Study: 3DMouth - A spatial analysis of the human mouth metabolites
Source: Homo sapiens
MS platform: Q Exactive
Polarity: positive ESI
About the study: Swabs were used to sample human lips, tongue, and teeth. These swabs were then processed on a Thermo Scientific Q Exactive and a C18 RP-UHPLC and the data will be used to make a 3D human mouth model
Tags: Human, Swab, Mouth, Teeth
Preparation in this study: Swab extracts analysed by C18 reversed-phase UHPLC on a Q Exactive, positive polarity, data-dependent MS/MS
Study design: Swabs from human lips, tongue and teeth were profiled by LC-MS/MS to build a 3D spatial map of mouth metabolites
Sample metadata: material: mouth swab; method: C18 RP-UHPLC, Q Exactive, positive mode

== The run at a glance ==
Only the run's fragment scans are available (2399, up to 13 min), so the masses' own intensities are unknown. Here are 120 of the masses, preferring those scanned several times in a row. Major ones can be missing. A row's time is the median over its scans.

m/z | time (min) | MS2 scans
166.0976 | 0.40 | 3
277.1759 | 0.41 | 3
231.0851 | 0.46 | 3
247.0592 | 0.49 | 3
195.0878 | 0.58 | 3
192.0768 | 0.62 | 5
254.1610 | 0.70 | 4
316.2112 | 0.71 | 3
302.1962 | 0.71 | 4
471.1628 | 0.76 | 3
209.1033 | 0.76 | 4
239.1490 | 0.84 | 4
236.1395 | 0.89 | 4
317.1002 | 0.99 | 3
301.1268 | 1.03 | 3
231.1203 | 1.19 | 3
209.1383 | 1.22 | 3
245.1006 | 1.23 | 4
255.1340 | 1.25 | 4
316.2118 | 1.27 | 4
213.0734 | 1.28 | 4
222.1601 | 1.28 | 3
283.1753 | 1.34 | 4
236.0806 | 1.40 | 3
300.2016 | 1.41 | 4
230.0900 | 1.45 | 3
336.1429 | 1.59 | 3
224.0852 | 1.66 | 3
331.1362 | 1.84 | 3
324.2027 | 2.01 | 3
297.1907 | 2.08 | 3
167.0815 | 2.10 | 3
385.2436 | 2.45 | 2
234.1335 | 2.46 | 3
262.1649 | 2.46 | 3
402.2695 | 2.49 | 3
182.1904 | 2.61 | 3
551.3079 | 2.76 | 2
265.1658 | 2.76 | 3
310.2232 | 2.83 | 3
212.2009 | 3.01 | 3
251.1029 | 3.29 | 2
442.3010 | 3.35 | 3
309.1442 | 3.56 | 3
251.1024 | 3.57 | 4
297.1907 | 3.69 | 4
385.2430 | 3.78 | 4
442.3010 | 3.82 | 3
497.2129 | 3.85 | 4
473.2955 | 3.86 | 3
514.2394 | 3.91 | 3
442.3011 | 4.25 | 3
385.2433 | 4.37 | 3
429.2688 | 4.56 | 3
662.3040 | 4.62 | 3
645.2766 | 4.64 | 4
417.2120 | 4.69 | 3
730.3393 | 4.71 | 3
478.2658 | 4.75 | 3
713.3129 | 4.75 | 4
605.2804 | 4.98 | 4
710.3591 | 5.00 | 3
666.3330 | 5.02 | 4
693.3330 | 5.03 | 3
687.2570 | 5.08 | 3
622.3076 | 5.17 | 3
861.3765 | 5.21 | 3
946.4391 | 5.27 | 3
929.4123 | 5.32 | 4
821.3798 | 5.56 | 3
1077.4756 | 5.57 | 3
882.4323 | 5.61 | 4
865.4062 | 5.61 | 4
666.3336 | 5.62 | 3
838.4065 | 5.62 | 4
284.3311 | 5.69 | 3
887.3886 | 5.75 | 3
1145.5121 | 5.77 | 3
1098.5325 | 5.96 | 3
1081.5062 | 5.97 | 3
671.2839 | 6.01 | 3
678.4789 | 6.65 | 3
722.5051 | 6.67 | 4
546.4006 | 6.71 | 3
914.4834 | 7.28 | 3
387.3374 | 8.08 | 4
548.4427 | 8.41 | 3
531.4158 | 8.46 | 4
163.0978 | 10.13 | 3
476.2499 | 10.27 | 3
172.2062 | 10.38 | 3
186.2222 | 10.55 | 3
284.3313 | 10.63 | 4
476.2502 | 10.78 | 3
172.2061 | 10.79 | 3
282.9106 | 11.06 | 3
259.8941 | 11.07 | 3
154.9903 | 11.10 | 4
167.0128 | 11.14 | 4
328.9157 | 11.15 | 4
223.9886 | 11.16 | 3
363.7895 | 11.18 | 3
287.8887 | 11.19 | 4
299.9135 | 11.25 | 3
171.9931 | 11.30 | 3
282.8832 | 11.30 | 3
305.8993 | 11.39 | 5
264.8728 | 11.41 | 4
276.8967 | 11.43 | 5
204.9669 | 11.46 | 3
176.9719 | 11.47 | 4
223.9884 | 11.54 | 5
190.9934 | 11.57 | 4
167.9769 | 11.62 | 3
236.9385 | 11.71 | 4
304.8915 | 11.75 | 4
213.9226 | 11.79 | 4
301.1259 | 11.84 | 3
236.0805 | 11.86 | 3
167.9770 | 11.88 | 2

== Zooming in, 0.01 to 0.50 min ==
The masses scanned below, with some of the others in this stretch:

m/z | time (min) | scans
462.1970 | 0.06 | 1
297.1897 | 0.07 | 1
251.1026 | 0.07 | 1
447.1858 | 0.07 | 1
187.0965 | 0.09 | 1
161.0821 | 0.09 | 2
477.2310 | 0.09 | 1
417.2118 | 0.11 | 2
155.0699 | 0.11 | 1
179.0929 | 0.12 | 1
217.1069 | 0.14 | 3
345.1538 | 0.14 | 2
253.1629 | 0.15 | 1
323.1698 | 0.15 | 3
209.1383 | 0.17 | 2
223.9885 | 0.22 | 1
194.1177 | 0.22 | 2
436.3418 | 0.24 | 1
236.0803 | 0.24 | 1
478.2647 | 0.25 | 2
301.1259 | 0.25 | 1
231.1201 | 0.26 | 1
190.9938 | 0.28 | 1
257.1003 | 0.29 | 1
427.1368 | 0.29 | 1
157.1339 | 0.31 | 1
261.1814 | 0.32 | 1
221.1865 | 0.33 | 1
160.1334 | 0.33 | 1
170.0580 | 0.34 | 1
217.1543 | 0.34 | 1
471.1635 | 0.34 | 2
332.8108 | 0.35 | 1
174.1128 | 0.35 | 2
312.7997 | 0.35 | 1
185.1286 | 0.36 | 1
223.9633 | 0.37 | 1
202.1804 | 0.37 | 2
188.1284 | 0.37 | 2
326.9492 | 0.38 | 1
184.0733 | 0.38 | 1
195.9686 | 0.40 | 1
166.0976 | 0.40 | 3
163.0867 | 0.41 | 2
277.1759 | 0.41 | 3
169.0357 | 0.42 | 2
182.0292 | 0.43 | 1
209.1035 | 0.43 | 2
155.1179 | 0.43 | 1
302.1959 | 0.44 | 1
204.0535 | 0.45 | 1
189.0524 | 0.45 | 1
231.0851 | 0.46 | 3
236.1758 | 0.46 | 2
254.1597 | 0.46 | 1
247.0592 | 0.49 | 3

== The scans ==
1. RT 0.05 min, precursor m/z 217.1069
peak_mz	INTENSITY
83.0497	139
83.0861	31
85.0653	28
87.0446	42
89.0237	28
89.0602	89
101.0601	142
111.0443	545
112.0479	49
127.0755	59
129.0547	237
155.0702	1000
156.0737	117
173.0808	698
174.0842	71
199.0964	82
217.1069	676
Composition C10H17O5+; not identified further. May be an in-source fragment.
Peak formulas, by exact mass:
  83.0497 C5H7O+
  87.0446 C4H7O2+
  89.0602 C4H9O2+
  101.0601 C5H9O2+
  111.0443 C6H7O2+
  127.0755 C7H11O2+ (loss of C3H6O3)
  129.0547 C6H9O3+ (loss of C4H8O2)
  199.0964 C10H15O4+ (loss of H2O)
  217.1069 precursor

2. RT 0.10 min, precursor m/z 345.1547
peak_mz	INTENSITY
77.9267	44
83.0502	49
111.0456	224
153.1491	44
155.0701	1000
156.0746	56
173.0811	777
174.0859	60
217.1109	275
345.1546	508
Composition C16H25O8+; not identified further.
Peak formulas, by exact mass:
  83.0502 C5H7O+
  111.0456 C6H7O2+
  345.1546 precursor

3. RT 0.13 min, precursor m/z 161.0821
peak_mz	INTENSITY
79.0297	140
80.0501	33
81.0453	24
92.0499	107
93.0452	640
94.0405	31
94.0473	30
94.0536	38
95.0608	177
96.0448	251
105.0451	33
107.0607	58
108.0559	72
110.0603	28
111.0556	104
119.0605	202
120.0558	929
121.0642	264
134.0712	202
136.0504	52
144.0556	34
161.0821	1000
Composition C8H9N4+; not identified further.
Peak formulas, by exact mass:
  79.0297 C4H3N2+ (loss of C4H6N2)
  92.0499 C6H6N+ (loss of C2H3N3)
  93.0452 C5H5N2+ (loss of C3H4N2)
  95.0608 C5H7N2+ (loss of C3H2N2)
  107.0607 C6H7N2+ (loss of C2H2N2)
  108.0559 C5H6N3+ (loss of C3H3N)
  119.0605 C7H7N2+ (loss of CH2N2)
  120.0558 C6H6N3+ (loss of C2H3N)
  134.0712 C7H8N3+ (loss of HCN)
  161.0821 precursor

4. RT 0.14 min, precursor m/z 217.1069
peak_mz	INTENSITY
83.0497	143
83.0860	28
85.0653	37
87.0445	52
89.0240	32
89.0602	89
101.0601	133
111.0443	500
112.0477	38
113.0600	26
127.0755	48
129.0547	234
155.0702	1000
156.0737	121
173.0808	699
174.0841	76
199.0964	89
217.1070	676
Composition C10H17O5+; not identified further. May be an in-source fragment.
Peak formulas, by exact mass:
  83.0497 C5H7O+
  87.0445 C4H7O2+
  89.0602 C4H9O2+
  101.0601 C5H9O2+
  111.0443 C6H7O2+
  127.0755 C7H11O2+ (loss of C3H6O3)
  129.0547 C6H9O3+ (loss of C4H8O2)
  199.0964 C10H15O4+ (loss of H2O)
  217.1070 precursor

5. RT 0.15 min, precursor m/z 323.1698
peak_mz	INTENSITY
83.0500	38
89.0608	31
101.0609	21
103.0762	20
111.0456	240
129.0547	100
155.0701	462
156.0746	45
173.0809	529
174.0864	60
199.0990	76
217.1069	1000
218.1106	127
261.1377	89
Composition C14H27O8+; not identified further.
Peak formulas, by exact mass:
  111.0456 C6H7O2+
  129.0547 C6H9O3+
  217.1069 C10H17O5+

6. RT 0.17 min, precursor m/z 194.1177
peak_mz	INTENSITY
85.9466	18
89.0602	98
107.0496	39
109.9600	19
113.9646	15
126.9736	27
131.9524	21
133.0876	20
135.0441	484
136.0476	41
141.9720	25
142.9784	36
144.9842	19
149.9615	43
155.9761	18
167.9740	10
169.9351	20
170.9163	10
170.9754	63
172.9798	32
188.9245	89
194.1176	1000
Composition C11H16NO2+; not identified further.
Peak formulas, by exact mass:
  107.0496 C7H7O+ (loss of C4H9NO)
  135.0441 C8H7O2+ (loss of C3H9N)
  194.1176 precursor

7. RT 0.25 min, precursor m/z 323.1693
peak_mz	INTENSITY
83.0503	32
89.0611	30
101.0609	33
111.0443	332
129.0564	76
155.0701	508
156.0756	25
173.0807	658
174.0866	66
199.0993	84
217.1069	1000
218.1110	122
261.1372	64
Composition C14H27O8+; not identified further.
Peak formulas, by exact mass:
  111.0443 C6H7O2+
  129.0564 C6H9O3+
  217.1069 C10H17O5+
  261.1372 C12H21O6+ (loss of C2H6O2)

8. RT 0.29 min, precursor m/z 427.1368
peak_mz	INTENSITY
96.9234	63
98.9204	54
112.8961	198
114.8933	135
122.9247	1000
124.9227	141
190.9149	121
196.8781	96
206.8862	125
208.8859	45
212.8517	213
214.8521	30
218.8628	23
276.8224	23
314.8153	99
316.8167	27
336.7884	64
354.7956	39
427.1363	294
Composition C18H28KO9+; not identified further. Another ion of the same compound would help confirm this. Some main peaks are unassigned, so the spectrum may be mixed.

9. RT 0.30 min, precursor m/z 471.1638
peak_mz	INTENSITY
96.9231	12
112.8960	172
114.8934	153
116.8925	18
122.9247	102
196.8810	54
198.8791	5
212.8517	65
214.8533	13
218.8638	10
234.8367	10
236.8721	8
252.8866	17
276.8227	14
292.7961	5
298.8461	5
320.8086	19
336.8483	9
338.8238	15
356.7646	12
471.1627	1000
Best ion formula, uncertain: C20H32KO10+. Another ion of the same compound would help confirm this.

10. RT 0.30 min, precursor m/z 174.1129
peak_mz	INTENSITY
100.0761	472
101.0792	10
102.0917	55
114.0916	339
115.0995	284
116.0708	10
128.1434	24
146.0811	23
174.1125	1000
Composition C8H16NO3+; not identified further.
Peak formulas, by exact mass:
  100.0761 C5H10NO+ (loss of C3H6O2)
  102.0917 C5H12NO+ (loss of C3H4O2)
  114.0916 C6H12NO+ (loss of C2H4O2)
  146.0811 C6H12NO3+ (loss of C2H4)
  174.1125 precursor

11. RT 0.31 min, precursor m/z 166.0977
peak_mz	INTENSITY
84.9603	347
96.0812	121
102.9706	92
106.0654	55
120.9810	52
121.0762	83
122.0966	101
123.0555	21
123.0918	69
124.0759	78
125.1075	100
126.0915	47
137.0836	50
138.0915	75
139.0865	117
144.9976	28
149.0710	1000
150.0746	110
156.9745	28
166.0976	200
Likely formula C8H11N3O ([M+H]+, ion C8H12N3O+).
Peak formulas, by exact mass:
  96.0812 C6H10N+ (loss of C2H2N2O)
  106.0654 C7H8N+ (loss of CH4N2O)
  121.0762 C7H9N2+ (loss of CH3NO)
  123.0918 C7H11N2+ (loss of HNCO)
  124.0759 C7H10NO+ (loss of CH2N2)
  126.0915 C7H12NO+ (loss of CN2)
  139.0865 C7H11N2O+ (loss of HCN)
  149.0710 C8H9N2O+ (loss of NH3)
  166.0976 precursor
Ranked candidates for C8H11N3O [M+H]+:
  (3-amino-4-methylphenyl)urea, Cc1ccc(NC(N)=O)cc1N, p=0.17
  (5-amino-2-methylphenyl)urea, Cc1ccc(N)cc1NC(N)=O, p=0.03
  other, p=0.80

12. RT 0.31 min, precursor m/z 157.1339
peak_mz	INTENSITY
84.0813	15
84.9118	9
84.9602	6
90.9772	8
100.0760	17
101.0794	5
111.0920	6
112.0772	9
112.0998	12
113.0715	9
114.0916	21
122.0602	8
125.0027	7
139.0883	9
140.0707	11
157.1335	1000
Best ion formula, uncertain: C8H17N2O+.
Peak formulas, by exact mass:
  84.0813 C5H10N+ (loss of C3H7NO)
  100.0760 C5H10NO+ (loss of C3H7N)
  111.0920 C6H11N2+ (loss of C2H6O)
  112.0772 C6H10NO+ (loss of C2H7N)
  113.0715 C5H9N2O+ (loss of C3H8)
  114.0916 C6H12NO+ (loss of C2H5N)
  157.1335 precursor

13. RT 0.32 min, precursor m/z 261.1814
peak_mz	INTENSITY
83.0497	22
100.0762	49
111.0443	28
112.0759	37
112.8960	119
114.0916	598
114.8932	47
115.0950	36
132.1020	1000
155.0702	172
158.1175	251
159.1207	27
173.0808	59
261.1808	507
Best ion formula, uncertain: C12H25N2O4+.
Peak formulas, by exact mass:
  100.0762 C5H10NO+
  114.0916 C6H12NO+
  132.1020 C6H14NO2+
  158.1175 C8H16NO2+
  261.1808 precursor

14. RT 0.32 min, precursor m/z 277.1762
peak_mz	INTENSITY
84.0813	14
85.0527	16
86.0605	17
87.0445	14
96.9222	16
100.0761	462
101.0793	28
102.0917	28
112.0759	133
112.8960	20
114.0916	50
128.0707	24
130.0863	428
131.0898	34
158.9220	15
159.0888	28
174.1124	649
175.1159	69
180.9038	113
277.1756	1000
Likely formula C12H24N2O5 ([M+H]+, ion C12H25N2O5+).
Peak formulas, by exact mass:
  100.0761 C5H10NO+
  102.0917 C5H12NO+
  112.0759 C6H10NO+
  114.0916 C6H12NO+
  130.0863 C6H12NO2+
  174.1124 C8H16NO3+
  277.1756 precursor
Ranked candidates for C12H24N2O5 [M+H]+:
  [O-][N+]1(CCOCC[N+]2([O-])CCOCC2)CCOCC1 (in silico), p=0.15
  4-[2-(2-morpholin-4-yloxyethoxy)ethoxy]morpholine, C(CON1CCOCC1)OCCON1CCOCC1, p=0.04
  other, p=0.81

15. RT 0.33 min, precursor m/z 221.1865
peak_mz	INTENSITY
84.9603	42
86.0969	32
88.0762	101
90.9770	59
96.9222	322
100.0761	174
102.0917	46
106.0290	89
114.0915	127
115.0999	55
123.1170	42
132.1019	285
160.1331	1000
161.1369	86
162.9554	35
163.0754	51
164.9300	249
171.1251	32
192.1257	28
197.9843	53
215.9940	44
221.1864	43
Likely formula C10H24N2O3 ([M+H]+, ion C10H25N2O3+).
Peak formulas, by exact mass:
  88.0762 C4H10NO+
  100.0761 C5H10NO+
  102.0917 C5H12NO+
  114.0915 C6H12NO+
  123.1170 C9H15+
  132.1019 C6H14NO2+ (loss of C4H11NO)
  160.1331 C8H18NO2+ (loss of C2H7NO)
  221.1864 precursor

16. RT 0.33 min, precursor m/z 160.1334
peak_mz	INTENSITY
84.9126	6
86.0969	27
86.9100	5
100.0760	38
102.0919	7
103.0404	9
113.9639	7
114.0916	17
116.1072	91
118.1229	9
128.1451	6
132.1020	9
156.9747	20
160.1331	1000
Composition C8H18NO2+; not identified further.
Peak formulas, by exact mass:
  86.0969 C5H12N+ (loss of C3H6O2)
  100.0760 C5H10NO+ (loss of C3H8O)
  102.0919 C5H12NO+ (loss of C3H6O)
  114.0916 C6H12NO+ (loss of C2H6O)
  116.1072 C6H14NO+ (loss of C2H4O)
  118.1229 C6H16NO+ (loss of C2H2O)
  132.1020 C6H14NO2+ (loss of C2H4)
  160.1331 precursor

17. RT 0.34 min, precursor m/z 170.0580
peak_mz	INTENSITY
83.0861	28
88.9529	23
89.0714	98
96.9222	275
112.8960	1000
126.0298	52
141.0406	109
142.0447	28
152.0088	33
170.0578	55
Best ion formula, uncertain: C9H9NNaO+. Another ion of the same compound would help confirm this. Some main peaks are unassigned, so the spectrum may be mixed.

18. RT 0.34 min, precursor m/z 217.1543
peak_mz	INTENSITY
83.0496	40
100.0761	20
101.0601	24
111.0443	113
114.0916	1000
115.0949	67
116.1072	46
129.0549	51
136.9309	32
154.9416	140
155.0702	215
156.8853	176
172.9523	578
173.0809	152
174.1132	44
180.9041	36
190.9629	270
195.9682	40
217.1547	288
Best ion formula, uncertain: C10H21N2O3+. This scan alone may not settle the call.

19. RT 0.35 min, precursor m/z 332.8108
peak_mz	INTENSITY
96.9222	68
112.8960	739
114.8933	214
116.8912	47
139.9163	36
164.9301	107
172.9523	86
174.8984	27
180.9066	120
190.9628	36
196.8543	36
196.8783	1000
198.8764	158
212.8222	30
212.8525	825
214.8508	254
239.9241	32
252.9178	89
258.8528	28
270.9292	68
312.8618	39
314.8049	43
Reads as inorganic or metal-containing ion.

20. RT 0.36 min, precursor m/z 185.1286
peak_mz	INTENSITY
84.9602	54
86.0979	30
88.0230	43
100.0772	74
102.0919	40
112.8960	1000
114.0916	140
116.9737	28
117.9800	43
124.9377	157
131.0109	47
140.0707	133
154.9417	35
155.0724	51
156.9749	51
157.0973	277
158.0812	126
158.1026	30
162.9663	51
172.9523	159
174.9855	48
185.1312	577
Best ion formula, uncertain: C9H17N2O2+. Some main peaks are unassigned, so the spectrum may be mixed.

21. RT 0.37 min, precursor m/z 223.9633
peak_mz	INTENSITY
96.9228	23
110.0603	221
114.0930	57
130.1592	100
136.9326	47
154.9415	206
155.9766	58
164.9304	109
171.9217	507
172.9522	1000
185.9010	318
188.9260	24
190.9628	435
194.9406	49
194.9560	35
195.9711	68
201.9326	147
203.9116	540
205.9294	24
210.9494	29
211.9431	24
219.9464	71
Reads as inorganic or metal-containing ion.

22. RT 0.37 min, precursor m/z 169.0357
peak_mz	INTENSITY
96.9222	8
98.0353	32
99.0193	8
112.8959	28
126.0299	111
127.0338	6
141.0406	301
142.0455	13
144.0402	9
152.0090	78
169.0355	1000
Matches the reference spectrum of Uric acid. Formula C5H4N4O3, ion [M+H]+, structure O=c1[nH]c(=O)c2[nH]c(=O)[nH]c2[nH]1.
Peak formulas, by exact mass:
  98.0353 C3H4N3O+ (loss of C2HNO2)
  99.0193 C3H3N2O2+ (loss of C2H2N2O)
  126.0299 C4H4N3O2+ (loss of HNCO)
  141.0406 C4H5N4O2+ (loss of CO)
  169.0355 precursor

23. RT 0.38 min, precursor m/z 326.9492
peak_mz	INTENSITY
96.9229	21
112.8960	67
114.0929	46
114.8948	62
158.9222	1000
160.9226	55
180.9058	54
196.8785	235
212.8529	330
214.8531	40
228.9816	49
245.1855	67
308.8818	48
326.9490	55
Reads as inorganic or metal-containing ion.

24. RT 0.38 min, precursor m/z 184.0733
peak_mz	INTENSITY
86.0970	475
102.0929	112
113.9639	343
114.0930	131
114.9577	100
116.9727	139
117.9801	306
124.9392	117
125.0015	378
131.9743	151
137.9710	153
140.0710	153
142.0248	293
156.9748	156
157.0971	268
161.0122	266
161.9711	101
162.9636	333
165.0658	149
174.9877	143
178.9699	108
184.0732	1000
Best ion formula, uncertain: C5H15NO4P+. Some main peaks are unassigned, so the spectrum may be mixed.

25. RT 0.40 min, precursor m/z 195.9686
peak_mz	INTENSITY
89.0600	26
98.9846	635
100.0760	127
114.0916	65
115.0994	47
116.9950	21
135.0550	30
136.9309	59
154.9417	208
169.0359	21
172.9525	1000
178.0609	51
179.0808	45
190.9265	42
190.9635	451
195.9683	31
Reads as inorganic or metal-containing ion.

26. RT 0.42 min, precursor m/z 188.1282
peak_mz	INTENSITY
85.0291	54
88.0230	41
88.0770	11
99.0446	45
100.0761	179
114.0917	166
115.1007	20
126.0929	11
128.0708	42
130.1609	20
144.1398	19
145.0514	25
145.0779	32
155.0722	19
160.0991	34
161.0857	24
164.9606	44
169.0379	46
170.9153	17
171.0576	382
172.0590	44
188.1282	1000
Best ion formula, uncertain: C9H18NO3+.

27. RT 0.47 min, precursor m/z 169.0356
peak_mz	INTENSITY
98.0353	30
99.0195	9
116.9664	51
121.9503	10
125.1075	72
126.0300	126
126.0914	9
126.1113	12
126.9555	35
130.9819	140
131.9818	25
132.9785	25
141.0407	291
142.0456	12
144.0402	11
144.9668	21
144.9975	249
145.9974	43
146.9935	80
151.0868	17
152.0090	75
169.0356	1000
[M+H]+ of C5H4N4O3; a weak lead is Uric acid, O=c1[nH]c(=O)c2[nH]c(O)nc2[nH]1 or something close to it.

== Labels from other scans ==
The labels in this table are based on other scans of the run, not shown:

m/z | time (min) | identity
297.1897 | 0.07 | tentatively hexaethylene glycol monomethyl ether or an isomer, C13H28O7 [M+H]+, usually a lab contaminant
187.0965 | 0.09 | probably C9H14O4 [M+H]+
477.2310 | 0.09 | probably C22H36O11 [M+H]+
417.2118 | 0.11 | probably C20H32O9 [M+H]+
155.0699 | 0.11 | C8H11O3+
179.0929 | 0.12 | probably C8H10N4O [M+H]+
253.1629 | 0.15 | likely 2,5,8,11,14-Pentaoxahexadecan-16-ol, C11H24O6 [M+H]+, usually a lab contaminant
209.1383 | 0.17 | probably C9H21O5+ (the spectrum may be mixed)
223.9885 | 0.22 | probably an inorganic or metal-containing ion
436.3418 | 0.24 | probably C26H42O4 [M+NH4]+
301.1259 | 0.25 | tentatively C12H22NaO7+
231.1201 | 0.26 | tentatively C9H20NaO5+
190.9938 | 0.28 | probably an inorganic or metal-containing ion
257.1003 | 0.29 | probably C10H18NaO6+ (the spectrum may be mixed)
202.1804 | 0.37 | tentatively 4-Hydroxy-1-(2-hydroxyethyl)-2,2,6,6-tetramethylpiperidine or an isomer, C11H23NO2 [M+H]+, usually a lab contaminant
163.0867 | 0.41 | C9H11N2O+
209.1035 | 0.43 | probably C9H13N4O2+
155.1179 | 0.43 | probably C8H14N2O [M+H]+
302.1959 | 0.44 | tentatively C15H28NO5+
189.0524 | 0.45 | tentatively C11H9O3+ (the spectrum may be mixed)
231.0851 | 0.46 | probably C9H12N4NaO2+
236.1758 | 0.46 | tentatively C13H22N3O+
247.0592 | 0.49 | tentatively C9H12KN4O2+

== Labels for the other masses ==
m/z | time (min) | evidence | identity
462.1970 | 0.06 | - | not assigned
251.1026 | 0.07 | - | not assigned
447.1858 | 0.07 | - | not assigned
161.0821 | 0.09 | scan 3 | C8H9N4+
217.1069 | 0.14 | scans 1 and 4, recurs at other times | C10H17O5+ (perhaps background, or a peak's tail)
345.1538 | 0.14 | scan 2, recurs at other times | C16H25O8+ (perhaps background, or a peak's tail)
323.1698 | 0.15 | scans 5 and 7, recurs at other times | C14H27O8+ (perhaps background, or a peak's tail)
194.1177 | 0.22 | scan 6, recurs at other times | C11H16NO2+ (perhaps background, or a peak's tail)
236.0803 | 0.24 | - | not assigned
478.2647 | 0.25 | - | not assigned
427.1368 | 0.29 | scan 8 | probably C18H28KO9+ (the spectrum may be mixed)
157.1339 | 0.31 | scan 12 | tentatively C8H17N2O+
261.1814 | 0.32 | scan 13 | tentatively C12H25N2O4+
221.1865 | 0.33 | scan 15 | probably C10H24N2O3 [M+H]+
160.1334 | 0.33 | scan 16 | C8H18NO2+
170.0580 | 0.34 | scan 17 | tentatively C9H9NNaO+ (the spectrum may be mixed)
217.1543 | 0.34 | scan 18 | tentatively C10H21N2O3+
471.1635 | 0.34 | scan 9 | tentatively C20H32KO10+
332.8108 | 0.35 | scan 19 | probably an inorganic or metal-containing ion
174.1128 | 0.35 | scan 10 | C8H16NO3+
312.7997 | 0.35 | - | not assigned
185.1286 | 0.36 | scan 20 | tentatively C9H17N2O2+ (the spectrum may be mixed)
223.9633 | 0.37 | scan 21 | probably an inorganic or metal-containing ion
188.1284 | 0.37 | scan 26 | tentatively C9H18NO3+
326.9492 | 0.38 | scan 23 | probably an inorganic or metal-containing ion
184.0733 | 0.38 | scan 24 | tentatively C5H15NO4P+ (the spectrum may be mixed)
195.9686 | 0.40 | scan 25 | probably an inorganic or metal-containing ion
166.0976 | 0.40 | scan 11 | probably C8H11N3O [M+H]+
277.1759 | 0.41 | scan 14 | probably C12H24N2O5 [M+H]+
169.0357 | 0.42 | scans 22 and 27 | putatively Uric acid, C5H4N4O3 [M+H]+
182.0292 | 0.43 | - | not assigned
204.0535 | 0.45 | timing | probably [M+K]+ of the molecule that gives 166.0976 (C8H11N3O)
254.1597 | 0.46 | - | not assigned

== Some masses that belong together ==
- At 0.40 min, 2 masses probably come from one molecule, C8H11N3O: 166.0976 [M+H]+ and 204.0535 [M+K]+.